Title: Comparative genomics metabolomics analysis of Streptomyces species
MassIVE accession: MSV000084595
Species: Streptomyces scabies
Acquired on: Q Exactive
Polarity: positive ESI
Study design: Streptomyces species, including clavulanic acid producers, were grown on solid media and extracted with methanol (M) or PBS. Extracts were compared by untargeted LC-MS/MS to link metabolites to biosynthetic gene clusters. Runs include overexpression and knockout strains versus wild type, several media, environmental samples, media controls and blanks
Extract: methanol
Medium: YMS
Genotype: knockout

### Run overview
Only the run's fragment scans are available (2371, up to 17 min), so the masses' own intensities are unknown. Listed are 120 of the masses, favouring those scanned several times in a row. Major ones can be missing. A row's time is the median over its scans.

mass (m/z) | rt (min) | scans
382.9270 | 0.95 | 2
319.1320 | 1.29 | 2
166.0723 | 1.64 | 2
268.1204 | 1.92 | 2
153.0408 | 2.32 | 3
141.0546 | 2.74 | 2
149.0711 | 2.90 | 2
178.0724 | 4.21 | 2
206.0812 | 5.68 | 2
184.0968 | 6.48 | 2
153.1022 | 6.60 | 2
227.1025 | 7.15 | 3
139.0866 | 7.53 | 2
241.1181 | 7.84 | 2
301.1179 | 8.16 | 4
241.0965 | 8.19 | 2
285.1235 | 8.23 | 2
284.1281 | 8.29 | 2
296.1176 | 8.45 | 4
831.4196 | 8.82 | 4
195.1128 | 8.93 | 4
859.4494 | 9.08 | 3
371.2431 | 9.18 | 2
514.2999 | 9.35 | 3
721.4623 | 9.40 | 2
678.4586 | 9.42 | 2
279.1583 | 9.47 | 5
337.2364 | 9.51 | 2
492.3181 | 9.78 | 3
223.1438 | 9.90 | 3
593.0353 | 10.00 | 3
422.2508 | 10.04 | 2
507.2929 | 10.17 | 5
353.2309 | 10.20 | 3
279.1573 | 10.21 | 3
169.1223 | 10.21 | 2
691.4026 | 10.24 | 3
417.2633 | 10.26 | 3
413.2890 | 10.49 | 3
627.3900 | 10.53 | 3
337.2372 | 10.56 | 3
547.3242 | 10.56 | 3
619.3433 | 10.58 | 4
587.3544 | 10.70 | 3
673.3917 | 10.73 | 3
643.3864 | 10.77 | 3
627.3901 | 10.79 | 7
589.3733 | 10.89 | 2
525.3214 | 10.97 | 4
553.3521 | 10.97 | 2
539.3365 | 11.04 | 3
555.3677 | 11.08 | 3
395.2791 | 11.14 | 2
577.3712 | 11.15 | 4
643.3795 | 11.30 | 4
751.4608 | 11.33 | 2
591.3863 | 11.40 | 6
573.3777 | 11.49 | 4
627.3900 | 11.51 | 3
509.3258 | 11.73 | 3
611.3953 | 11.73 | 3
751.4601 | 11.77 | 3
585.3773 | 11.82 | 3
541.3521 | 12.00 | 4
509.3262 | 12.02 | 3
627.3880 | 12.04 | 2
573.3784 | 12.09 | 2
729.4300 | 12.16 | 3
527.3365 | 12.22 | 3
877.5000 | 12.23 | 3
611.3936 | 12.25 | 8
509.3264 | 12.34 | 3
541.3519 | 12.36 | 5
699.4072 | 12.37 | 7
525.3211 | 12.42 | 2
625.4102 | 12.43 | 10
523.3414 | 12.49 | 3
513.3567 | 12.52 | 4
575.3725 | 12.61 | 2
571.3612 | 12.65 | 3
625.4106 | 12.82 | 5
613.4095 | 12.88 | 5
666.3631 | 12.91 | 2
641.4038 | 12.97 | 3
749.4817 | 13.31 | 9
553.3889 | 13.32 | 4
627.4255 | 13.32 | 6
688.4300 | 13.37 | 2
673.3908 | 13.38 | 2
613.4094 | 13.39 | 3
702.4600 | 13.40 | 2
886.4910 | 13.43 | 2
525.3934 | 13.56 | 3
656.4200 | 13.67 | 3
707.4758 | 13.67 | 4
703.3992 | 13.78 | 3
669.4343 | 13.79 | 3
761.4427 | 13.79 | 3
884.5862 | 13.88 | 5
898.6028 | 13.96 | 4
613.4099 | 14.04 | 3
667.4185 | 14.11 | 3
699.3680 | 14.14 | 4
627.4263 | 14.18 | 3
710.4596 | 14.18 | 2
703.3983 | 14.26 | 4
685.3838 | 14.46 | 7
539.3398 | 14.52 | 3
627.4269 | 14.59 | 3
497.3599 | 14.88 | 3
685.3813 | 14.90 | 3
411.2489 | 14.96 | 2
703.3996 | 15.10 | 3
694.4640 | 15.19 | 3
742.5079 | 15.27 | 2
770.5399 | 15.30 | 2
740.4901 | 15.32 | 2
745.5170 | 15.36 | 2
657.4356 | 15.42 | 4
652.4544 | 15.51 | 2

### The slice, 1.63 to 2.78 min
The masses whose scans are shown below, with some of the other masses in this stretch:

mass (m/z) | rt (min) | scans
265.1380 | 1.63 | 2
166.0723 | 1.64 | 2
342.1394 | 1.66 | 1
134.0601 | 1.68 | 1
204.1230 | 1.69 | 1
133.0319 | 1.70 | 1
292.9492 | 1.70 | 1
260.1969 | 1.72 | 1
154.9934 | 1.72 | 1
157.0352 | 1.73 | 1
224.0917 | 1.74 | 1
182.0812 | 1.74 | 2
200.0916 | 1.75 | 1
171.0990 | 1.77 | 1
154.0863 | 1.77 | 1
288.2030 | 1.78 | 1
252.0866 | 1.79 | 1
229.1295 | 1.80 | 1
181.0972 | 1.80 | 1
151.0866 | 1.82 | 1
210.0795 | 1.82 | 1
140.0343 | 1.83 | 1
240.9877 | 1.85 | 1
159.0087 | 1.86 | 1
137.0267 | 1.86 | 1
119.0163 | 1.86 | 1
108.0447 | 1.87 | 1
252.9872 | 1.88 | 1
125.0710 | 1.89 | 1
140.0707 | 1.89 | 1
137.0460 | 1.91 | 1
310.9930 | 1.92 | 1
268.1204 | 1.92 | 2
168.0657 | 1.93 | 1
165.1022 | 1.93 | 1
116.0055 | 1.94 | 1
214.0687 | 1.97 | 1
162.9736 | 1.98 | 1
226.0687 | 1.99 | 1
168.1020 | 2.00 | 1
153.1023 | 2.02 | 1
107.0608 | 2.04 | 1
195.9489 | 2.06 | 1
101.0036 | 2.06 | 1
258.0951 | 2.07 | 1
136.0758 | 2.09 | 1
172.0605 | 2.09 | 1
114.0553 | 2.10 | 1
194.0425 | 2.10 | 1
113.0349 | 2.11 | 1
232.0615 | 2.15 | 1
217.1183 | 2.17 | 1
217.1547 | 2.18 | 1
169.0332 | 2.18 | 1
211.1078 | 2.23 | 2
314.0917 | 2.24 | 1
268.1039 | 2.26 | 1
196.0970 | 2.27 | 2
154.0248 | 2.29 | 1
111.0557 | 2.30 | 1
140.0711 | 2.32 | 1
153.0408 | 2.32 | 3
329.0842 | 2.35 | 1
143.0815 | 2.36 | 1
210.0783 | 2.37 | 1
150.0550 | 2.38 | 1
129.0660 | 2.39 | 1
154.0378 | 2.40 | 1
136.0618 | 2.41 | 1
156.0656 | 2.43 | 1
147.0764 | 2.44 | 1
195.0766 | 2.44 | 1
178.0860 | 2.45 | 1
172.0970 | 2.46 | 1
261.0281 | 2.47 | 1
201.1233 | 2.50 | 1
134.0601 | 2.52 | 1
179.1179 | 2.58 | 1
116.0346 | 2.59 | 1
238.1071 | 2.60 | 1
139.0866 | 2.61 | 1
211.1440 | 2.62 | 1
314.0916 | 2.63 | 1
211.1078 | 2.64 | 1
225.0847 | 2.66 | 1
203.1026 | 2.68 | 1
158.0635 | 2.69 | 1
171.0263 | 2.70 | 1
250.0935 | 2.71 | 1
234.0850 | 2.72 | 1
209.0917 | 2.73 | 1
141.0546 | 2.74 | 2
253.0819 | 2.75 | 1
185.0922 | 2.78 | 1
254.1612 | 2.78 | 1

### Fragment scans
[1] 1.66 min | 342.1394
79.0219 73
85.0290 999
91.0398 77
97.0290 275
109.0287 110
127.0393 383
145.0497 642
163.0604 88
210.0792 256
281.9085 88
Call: C12H24NO10+; most likely C12H20O10 as [M+NH4]+. No structure assigned.
Peak formulas, by exact mass:
  85.0290: C4H5O2+
  91.0398: C3H7O3+
  97.0290: C5H5O2+
  109.0287: C6H5O2+
  127.0393: C6H7O3+
  145.0497: C6H9O4+
  163.0604: C6H11O5+
Ranked candidates for C12H20O10 [M+NH4]+:
  0.05 OCC1OC(OC2(CO)OC3COC2C3O)C(O)C(O)C1O
  0.05 OCC1OC(OC2C3COC(O3)C(O)C2O)C(O)C(O)C1O
  0.04 OCC1OC2OC3C(OC(CO)C(O)C3O)OC2C(O)C1O
  0.86 other

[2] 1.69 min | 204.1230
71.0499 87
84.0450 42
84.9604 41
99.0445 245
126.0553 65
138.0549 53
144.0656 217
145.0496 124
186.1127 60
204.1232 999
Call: The ion is C9H18NO4+.
Peak formulas, by exact mass:
  71.0499: C4H7O+
  84.0450: C4H6NO+
  99.0445: C5H7O2+
  126.0553: C6H8NO2+
  138.0549: C7H8NO2+
  144.0656: C6H10NO3+ loss of C3H8O
  145.0496: C6H9O4+ loss of C3H9N
  186.1127: C9H16NO3+ loss of H2O
  204.1232: C9H18NO4+ (precursor)

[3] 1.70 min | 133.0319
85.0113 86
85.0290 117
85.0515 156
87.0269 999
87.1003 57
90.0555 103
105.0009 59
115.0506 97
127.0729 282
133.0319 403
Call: C5H9O2S+; most likely C5H8O2S as [M+H]+. No structure assigned.
Peak formulas, by exact mass:
  85.0113: C4H5S+ loss of CH4O2
  85.0290: C4H5O2+ loss of CH4S
  87.0269: C4H7S+ loss of CH2O2
  105.0009: C3H5O2S+ loss of C2H4
  133.0319: C5H9O2S+ (precursor)
Ranked candidates for C5H8O2S [M+H]+:
  0.49 3-methylsulfanyloxolan-2-one, CSC1CCOC1=O
  0.04 C=CCOC(=O)SC (in silico)
  0.47 other

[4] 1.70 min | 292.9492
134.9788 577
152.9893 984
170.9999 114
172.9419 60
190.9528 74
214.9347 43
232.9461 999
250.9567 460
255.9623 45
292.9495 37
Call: Likely inorganic or metal-containing ion.

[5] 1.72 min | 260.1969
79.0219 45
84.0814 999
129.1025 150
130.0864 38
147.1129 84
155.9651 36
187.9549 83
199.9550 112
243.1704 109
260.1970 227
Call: Putatively H-Lys-Leu-OH (C12H25N3O3, [M+H]+): CC(C)CC(NC(=O)C(N)CCCCN)C(=O)O Isomers are not excluded.
Peak formulas, by exact mass:
  84.0814: C5H10N+
  129.1025: C6H13N2O+
  130.0864: C6H12NO2+
  147.1129: C6H15N2O2+
  243.1704: C12H23N2O3+ loss of NH3
  260.1970: C12H26N3O3+ (precursor)

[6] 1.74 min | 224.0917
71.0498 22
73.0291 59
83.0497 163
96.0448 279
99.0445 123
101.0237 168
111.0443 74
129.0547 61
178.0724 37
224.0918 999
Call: The ion is C11H14NO4+.
Peak formulas, by exact mass:
  71.0498: C4H7O+
  73.0291: C3H5O2+
  83.0497: C5H7O+
  96.0448: C5H6NO+
  99.0445: C5H7O2+
  101.0237: C4H5O3+
  111.0443: C6H7O2+
  129.0547: C6H9O3+ loss of C5H5NO
  224.0918: C11H14NO4+ (precursor)

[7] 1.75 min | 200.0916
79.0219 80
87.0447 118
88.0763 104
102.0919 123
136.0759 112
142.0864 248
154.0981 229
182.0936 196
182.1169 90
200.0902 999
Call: Losses from the precursor: CH2O2 + H2O to 136.0759. By mass alone: 154.0981 C7H12N3O+, 142.0864 C7H12NO2+, 136.0759 C8H10NO+, 102.0919 C5H12NO+, 88.0763 C4H10NO+, 87.0447 C4H7O2+.

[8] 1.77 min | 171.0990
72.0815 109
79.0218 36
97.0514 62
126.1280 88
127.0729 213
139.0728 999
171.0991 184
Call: Tentatively 2-N-(methoxymethyl)-1,3,5-triazine-2,4,6-triamine, COCNc1nc(N)nc(N)n1 (C5H10N6O, [M+H]+).
Ranked candidates for C5H10N6O [M+H]+:
  0.70 2-N-(methoxymethyl)-1,3,5-triazine-2,4,6-triamine, COCNc1nc(N)nc(N)n1
  0.30 other

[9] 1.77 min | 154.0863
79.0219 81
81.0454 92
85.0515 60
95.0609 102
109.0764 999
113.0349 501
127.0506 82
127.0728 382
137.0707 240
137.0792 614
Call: Best ion formula, uncertain: C8H12NO2+. Much of the strong signal is not assigned to this ion.

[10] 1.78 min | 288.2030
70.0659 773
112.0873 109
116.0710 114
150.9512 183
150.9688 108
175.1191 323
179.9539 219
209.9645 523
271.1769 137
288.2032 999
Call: C12H26N5O3+; most likely C12H25N5O3 as [M+H]+. No structure assigned.
Peak formulas, by exact mass:
  70.0659: C4H8N+
  112.0873: C5H10N3+
  116.0710: C5H10NO2+
  175.1191: C6H15N4O2+
  271.1769: C12H23N4O3+ loss of NH3
  288.2032: C12H26N5O3+ (precursor)

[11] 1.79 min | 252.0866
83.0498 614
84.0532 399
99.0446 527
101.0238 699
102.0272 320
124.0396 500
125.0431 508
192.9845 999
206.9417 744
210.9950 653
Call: Best ion formula, uncertain: C12H14NO5+. This scan alone may not settle the call. Much of the strong signal is not assigned to this ion.

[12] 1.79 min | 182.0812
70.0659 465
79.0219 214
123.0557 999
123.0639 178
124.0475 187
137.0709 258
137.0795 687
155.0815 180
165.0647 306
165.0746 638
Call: C9H12NO3+; most likely C9H11NO3 as [M+H]+. No structure assigned. Much of the strong signal is not assigned to this ion.

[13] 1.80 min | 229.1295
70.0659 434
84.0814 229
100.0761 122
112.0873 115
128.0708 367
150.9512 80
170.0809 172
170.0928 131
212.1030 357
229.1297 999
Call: C9H17N4O3+; most likely C9H16N4O3 as [M+H]+. No structure assigned.
Peak formulas, by exact mass:
  70.0659: C4H8N+
  84.0814: C5H10N+
  100.0761: C5H10NO+
  112.0873: C5H10N3+
  128.0708: C6H10NO2+
  170.0809: C8H12NO3+ loss of CH5N3
  170.0928: C7H12N3O2+ loss of C2H5NO
  212.1030: C9H14N3O3+ loss of NH3
  229.1297: C9H17N4O3+ (precursor)

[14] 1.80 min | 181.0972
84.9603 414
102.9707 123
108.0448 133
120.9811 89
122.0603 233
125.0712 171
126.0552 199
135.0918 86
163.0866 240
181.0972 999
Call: The ion is C9H13N2O2+.
Peak formulas, by exact mass:
  108.0448: C6H6NO+ loss of C3H7NO
  122.0603: C7H8NO+ loss of C2H5NO
  125.0712: C6H9N2O+ loss of C3H4O
  126.0552: C6H8NO2+ loss of C3H5N
  135.0918: C8H11N2+ loss of CH2O2
  163.0866: C9H11N2O+ loss of H2O
  181.0972: C9H13N2O2+ (precursor)

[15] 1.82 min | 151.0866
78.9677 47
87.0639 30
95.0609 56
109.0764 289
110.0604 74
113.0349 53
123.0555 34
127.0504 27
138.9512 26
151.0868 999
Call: C8H11N2O+; most likely C8H10N2O as [M+H]+. No structure assigned.
Peak formulas, by exact mass:
  95.0609: C5H7N2+ loss of C3H4O
  109.0764: C6H9N2+ loss of C2H2O
  110.0604: C6H8NO+ loss of C2H3N
  123.0555: C6H7N2O+ loss of C2H4
  151.0868: C8H11N2O+ (precursor)
Ranked candidates for C8H10N2O [M+H]+:
  0.33 4`-Aminoacetanilide, CC(=O)Nc1ccc(N)cc1
  0.18 3-Aminoacetanilide, CC(=O)Nc1cccc(N)c1
  0.05 2-Acetyl-3,5-dimethylpyrazine, CC(=O)c1ncc(C)nc1C
  0.44 other

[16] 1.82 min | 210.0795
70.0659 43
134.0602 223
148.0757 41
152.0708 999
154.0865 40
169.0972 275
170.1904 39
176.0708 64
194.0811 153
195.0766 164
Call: The ion is C7H16NO4S+. This scan alone may not settle the call. Much of the strong signal is not assigned to this ion.

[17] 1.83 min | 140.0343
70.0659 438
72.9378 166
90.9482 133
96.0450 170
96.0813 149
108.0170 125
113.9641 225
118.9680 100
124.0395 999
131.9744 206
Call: Best ion formula, uncertain: C6H6NO3+. Much of the strong signal is not assigned to this ion.

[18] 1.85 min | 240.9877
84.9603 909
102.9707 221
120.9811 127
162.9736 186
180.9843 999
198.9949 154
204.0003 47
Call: Likely inorganic or metal-containing ion.

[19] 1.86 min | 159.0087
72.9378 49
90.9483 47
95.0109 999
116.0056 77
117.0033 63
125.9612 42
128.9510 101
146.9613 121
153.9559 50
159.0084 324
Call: Tentatively 3-methylsulfinylpropanoic acid, C[S+]([O-])CCC(=O)O (C4H8O3S, [M+Na]+). This ion alone may not settle the call.
Peak formulas, by exact mass:
  95.0109: C3H4NaO2+ loss of CH4OS
  159.0084: C4H8NaO3S+ (precursor)

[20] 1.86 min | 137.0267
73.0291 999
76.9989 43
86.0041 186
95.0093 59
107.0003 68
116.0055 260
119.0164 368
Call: Comes out with scan 19, and the two masses fit one molecule, C4H8O3S, as [M+Na]+ there and [M+H]+ here. So this ion is probably C4H9O3S+.
Peak formulas, by exact mass:
  73.0291: C3H5O2+ loss of CH4OS
  119.0164: C4H7O2S+ loss of H2O

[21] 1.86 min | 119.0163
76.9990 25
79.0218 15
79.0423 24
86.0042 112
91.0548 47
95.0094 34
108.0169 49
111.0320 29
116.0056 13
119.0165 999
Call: No annotation.

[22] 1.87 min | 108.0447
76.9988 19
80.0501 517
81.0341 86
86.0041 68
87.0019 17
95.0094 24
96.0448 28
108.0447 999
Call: Best ion formula, uncertain: C6H6NO+.
Peak formulas, by exact mass:
  80.0501: C5H6N+ loss of CO
  81.0341: C5H5O+ loss of HCN
  108.0447: C6H6NO+ (precursor)

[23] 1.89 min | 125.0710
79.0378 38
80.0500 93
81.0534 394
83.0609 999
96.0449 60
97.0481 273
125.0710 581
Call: C6H9N2O+; most likely C6H8N2O as [M+H]+. No structure assigned.
Peak formulas, by exact mass:
  80.0500: C5H6N+ loss of CH3NO
  83.0609: C4H7N2+ loss of C2H2O
  96.0449: C5H6NO+ loss of CH3N
  125.0710: C6H9N2O+ (precursor)

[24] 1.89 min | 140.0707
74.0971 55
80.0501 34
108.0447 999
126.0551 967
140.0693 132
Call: The ion is C7H10NO2+.
Peak formulas, by exact mass:
  108.0447: C6H6NO+ loss of CH4O
  126.0551: C6H8NO2+ loss of CH2
  140.0693: C7H10NO2+ (precursor)

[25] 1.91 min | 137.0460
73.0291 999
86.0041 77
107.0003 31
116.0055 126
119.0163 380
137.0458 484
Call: The ion is C5H5N4O+. This scan alone may not settle the call. Much of the strong signal is not assigned to this ion.

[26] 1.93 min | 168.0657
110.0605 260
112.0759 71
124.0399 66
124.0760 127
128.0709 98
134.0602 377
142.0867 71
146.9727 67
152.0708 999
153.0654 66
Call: The ion is C8H10NO3+.

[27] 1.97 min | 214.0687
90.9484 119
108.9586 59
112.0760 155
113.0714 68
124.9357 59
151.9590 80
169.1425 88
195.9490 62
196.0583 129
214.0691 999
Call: Best ion formula, uncertain: C7H13NNaO5+.

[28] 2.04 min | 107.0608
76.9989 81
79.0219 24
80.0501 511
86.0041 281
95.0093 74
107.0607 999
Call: Best ion formula, uncertain: C6H7N2+.
Peak formulas, by exact mass:
  80.0501: C5H6N+ loss of HCN
  107.0607: C6H7N2+ (precursor)

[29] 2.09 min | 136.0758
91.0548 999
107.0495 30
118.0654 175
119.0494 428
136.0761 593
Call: The ion is C8H10NO+.
Peak formulas, by exact mass:
  91.0548: C7H7+ loss of CH3NO
  118.0654: C8H8N+ loss of H2O
  119.0494: C8H7O+ loss of NH3
  136.0761: C8H10NO+ (precursor)

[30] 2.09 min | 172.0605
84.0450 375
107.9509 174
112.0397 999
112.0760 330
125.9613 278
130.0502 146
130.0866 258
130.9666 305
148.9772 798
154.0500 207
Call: The ion is C7H10NO4+.
Peak formulas, by exact mass:
  84.0450: C4H6NO+ loss of C3H4O3
  112.0397: C5H6NO2+ loss of C2H4O2
  130.0502: C5H8NO3+ loss of C2H2O
  154.0500: C7H8NO3+ loss of H2O

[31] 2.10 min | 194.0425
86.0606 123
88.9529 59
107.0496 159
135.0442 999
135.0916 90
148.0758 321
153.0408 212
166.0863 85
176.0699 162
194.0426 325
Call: The ion is C7H9NNaO4+. This ion alone may not settle the call.

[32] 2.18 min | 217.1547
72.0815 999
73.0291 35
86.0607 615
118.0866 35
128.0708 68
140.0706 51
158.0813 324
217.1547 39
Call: C10H21N2O3+; most likely C10H20N2O3 as [M+H]+. No structure assigned.
Peak formulas, by exact mass:
  72.0815: C4H10N+
  86.0607: C4H8NO+
  128.0708: C6H10NO2+ loss of C4H11NO
  140.0706: C7H10NO2+
  158.0813: C7H12NO3+ loss of C3H9N
  217.1547: C10H21N2O3+ (precursor)

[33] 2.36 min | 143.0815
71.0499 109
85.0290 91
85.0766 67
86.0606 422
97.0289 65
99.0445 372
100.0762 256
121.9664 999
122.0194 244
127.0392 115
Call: The ion is C6H11N2O2+. Much of the strong signal is not assigned to this ion.

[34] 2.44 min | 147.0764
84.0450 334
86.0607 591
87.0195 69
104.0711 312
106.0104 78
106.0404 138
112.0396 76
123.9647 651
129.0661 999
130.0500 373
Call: C5H11N2O3+; most likely C5H10N2O3 as [M+H]+. No structure assigned.
Peak formulas, by exact mass:
  84.0450: C4H6NO+ loss of CH5NO2
  86.0607: C4H8NO+ loss of CH3NO2
  87.0195: C2H3N2O2+ loss of C3H8O
  104.0711: C4H10NO2+ loss of HNCO
  112.0396: C5H6NO2+ loss of H2O + NH3
  129.0661: C5H9N2O2+ loss of H2O
  130.0500: C5H8NO3+ loss of NH3
Ranked candidates for C5H10N2O3 [M+H]+:
  0.17 beta-Ureidoisobutyric acid, CC(CNC(N)=O)C(=O)O
  0.06 5,6-dihydroxy-1,3-diazepan-2-one, O=C1NCC(O)C(O)CN1
  0.77 other

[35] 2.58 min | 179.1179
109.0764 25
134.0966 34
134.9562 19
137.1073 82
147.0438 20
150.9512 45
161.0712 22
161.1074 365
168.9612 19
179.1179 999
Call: The ion is C10H15N2O+.
Peak formulas, by exact mass:
  109.0764: C6H9N2+ loss of C4H6O
  134.0966: C9H12N+ loss of CH3NO
  137.1073: C8H13N2+ loss of C2H2O
  161.1074: C10H13N2+ loss of H2O
  179.1179: C10H15N2O+ (precursor)

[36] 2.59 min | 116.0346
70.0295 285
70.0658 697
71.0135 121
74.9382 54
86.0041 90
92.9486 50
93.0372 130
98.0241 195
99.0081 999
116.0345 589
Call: C4H6NO3+; most likely C4H5NO3 as [M+H]+. No structure assigned.
Peak formulas, by exact mass:
  70.0295: C3H4NO+ loss of CH2O2
  71.0135: C3H3O2+ loss of CH3NO
  98.0241: C4H4NO2+ loss of H2O
  99.0081: C4H3O3+ loss of NH3
  116.0345: C4H6NO3+ (precursor)
Ranked candidates for C4H5NO3 [M+H]+:
  0.35 Maleamic acid, NC(=O)C=CC(=O)O
  0.04 1H-pyrrole-2,3,5-triol, Oc1cc(O)c(O)[nH]1
  0.04 4-hydroxy-2-oxobut-3-enamide, NC(=O)C(=O)C=CO
  0.57 other

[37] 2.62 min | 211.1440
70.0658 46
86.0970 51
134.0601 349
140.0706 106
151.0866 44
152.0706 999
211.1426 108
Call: The ion is C11H19N2O2+.
Peak formulas, by exact mass:
  70.0658: C4H8N+
  86.0970: C5H12N+
  134.0601: C8H8NO+
  140.0706: C7H10NO2+ loss of C4H9N
  151.0866: C8H11N2O+ loss of C3H8O
  152.0706: C8H10NO2+ loss of C3H9N
  211.1426: C11H19N2O2+ (precursor)

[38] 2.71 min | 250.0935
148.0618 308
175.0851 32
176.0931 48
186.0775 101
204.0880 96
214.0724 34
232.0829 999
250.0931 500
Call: C10H12N5O3+; most likely C10H11N5O3 as [M+H]+. No structure assigned.
Peak formulas, by exact mass:
  148.0618: C6H6N5+
  176.0931: C8H10N5+ loss of C2H2O3
  186.0775: C9H8N5+ loss of CH2O2 + H2O
  204.0880: C9H10N5O+ loss of CH2O2
  232.0829: C10H10N5O2+ loss of H2O
  250.0931: C10H12N5O3+ (precursor)
Ranked candidates for C10H11N5O3 [M+H]+:
  0.08 O=C(O)C(=CCNc1ncnc2nc[nH]c12)CO (in silico)
  0.06 8,5'-Cyclo-2'-deoxyadenosine, Nc1ncnc2c1nc1n2C2CC(O)C(O2)C1O
  0.86 other

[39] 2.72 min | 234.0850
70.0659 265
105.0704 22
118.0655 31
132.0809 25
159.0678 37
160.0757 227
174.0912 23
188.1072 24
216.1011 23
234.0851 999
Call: The ion is C9H13N3NaO3+. This ion alone may not settle the call.
Peak formulas, by exact mass:
  70.0659: C4H8N+
  105.0704: C8H9+
  118.0655: C8H8N+
  234.0851: C9H13N3NaO3+ (precursor)

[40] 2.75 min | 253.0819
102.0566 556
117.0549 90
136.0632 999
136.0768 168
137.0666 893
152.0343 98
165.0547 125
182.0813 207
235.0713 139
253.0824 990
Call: Best ion formula, uncertain: C11H13N2O5+.
Peak formulas, by exact mass:
  117.0549: C5H9O3+
  136.0632: C7H8N2O+•
  136.0768: C8H10NO+
  152.0343: C7H6NO3+
  165.0547: C9H9O3+ loss of C2H4N2O2
  182.0813: C9H12NO3+ loss of C2HNO2
  235.0713: C11H11N2O4+ loss of H2O
  253.0824: C11H13N2O5+ (precursor)

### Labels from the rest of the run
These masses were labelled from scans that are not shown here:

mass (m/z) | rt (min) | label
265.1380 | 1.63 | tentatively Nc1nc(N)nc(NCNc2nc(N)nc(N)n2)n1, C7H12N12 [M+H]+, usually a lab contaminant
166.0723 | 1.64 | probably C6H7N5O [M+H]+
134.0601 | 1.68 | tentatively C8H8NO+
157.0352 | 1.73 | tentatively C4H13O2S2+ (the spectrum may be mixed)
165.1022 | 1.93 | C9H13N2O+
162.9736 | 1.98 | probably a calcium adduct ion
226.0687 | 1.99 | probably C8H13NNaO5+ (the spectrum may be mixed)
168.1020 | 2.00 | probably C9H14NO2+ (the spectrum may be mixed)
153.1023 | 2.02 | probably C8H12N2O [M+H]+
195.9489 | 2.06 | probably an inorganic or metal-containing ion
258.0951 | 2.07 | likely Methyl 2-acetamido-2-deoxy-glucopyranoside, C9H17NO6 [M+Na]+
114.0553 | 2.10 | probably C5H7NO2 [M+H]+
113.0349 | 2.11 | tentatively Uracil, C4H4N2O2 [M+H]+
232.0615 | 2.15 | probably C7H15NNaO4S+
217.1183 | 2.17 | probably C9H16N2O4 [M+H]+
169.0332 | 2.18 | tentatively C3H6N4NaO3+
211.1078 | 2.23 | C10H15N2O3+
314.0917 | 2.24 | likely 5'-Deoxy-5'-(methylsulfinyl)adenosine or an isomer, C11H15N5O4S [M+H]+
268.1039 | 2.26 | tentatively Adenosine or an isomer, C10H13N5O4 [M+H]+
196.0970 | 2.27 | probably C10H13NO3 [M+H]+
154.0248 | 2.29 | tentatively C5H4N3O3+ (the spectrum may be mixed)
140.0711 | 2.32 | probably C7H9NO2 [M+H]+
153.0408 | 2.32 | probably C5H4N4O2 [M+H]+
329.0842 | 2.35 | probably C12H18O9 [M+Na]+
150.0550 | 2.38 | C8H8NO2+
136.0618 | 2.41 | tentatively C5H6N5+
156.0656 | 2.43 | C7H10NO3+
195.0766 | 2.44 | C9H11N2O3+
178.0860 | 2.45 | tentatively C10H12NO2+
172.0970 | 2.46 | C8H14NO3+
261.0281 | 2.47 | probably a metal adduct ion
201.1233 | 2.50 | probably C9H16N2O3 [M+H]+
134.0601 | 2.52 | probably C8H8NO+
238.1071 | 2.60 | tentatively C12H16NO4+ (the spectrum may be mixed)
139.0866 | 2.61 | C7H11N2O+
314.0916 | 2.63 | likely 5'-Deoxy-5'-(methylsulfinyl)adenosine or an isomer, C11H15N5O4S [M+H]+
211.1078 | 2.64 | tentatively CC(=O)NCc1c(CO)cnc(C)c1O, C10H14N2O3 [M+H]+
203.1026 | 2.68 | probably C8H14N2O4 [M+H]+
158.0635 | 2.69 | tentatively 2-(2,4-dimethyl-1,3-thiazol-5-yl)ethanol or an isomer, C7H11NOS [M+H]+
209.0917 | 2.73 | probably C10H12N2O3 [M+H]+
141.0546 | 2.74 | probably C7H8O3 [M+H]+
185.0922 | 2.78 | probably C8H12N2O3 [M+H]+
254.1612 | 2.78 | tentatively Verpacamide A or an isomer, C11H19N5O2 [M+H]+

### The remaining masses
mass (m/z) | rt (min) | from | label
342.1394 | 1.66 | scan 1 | probably C12H20O10 [M+NH4]+
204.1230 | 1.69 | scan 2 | C9H18NO4+
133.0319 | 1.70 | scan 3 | probably C5H8O2S [M+H]+
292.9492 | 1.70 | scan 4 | probably an inorganic or metal-containing ion
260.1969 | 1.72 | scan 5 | putatively H-Lys-Leu-OH or an isomer, C12H25N3O3 [M+H]+
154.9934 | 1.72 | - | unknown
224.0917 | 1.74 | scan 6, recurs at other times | C11H14NO4+ (perhaps background, or a peak's tail)
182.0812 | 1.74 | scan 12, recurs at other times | probably C9H11NO3 [M+H]+ (the spectrum may be mixed) (perhaps background, or a peak's tail)
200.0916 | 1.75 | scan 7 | unknown
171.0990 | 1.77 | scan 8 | tentatively 2-N-(methoxymethyl)-1,3,5-triazine-2,4,6-triamine, C5H10N6O [M+H]+
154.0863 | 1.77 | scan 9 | tentatively C8H12NO2+ (the spectrum may be mixed)
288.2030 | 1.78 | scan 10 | probably C12H25N5O3 [M+H]+
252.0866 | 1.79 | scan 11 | tentatively C12H14NO5+ (the spectrum may be mixed)
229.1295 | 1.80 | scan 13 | probably C9H16N4O3 [M+H]+
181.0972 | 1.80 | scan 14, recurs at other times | C9H13N2O2+ (perhaps background, or a peak's tail)
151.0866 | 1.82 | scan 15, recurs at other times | probably C8H10N2O [M+H]+ (perhaps background, or a peak's tail)
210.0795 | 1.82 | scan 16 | probably C7H16NO4S+ (the spectrum may be mixed)
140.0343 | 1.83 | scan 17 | tentatively C6H6NO3+ (the spectrum may be mixed)
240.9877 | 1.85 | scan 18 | probably an inorganic or metal-containing ion
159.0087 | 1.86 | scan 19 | tentatively 3-methylsulfinylpropanoic acid, C4H8O3S [M+Na]+
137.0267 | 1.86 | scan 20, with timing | probably [M+H]+ of the molecule that gives 159.0087 (tentatively 3-methylsulfinylpropanoic acid)
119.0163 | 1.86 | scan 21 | unknown
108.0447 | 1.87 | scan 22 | tentatively C6H6NO+
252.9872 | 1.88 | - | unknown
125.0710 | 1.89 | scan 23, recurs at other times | probably C6H8N2O [M+H]+ (perhaps background, or a peak's tail)
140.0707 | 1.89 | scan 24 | C7H10NO2+
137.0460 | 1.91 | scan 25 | probably C5H5N4O+ (the spectrum may be mixed)
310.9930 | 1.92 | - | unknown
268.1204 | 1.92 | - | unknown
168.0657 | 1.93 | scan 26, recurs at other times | probably C8H10NO3+ (perhaps background, or a peak's tail)
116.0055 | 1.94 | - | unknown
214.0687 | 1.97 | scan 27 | tentatively C7H13NNaO5+
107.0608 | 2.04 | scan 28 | tentatively C6H7N2+
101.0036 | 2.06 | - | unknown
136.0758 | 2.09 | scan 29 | C8H10NO+
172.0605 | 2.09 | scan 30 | C7H10NO4+
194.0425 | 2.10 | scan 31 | probably C7H9NNaO4+
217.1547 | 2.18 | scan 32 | probably C10H20N2O3 [M+H]+
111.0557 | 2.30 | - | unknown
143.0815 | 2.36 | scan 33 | probably C6H11N2O2+ (the spectrum may be mixed)
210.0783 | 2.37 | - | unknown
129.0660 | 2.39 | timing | probably [M+H-H2O]+ of the molecule that gives 147.0764 (C5H10N2O3)
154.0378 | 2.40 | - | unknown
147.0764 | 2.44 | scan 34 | probably C5H10N2O3 [M+H]+
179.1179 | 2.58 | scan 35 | C10H15N2O+
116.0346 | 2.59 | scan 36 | probably C4H5NO3 [M+H]+
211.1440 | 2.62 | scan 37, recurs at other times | C11H19N2O2+ (perhaps background, or a peak's tail)
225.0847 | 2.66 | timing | probably [M+Na]+ of the molecule that gives 203.1026 (C8H14N2O4)
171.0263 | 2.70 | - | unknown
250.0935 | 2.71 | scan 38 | probably C10H11N5O3 [M+H]+
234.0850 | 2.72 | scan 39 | probably C9H13N3NaO3+
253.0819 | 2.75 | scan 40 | tentatively C11H13N2O5+

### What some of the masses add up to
- At 1.86 min, 2 masses probably come from one molecule, tentatively 3-methylsulfinylpropanoic acid (C4H8O3S): 159.0087 [M+Na]+ and 137.0267 [M+H]+.
- At 2.44 min, 2 masses probably come from one molecule, C5H10N2O3: 147.0764 [M+H]+ and 129.0660 [M+H-H2O]+.
- At 2.68 min, 2 masses probably come from one molecule, C8H14N2O4: 203.1026 [M+H]+ and 225.0847 [M+Na]+.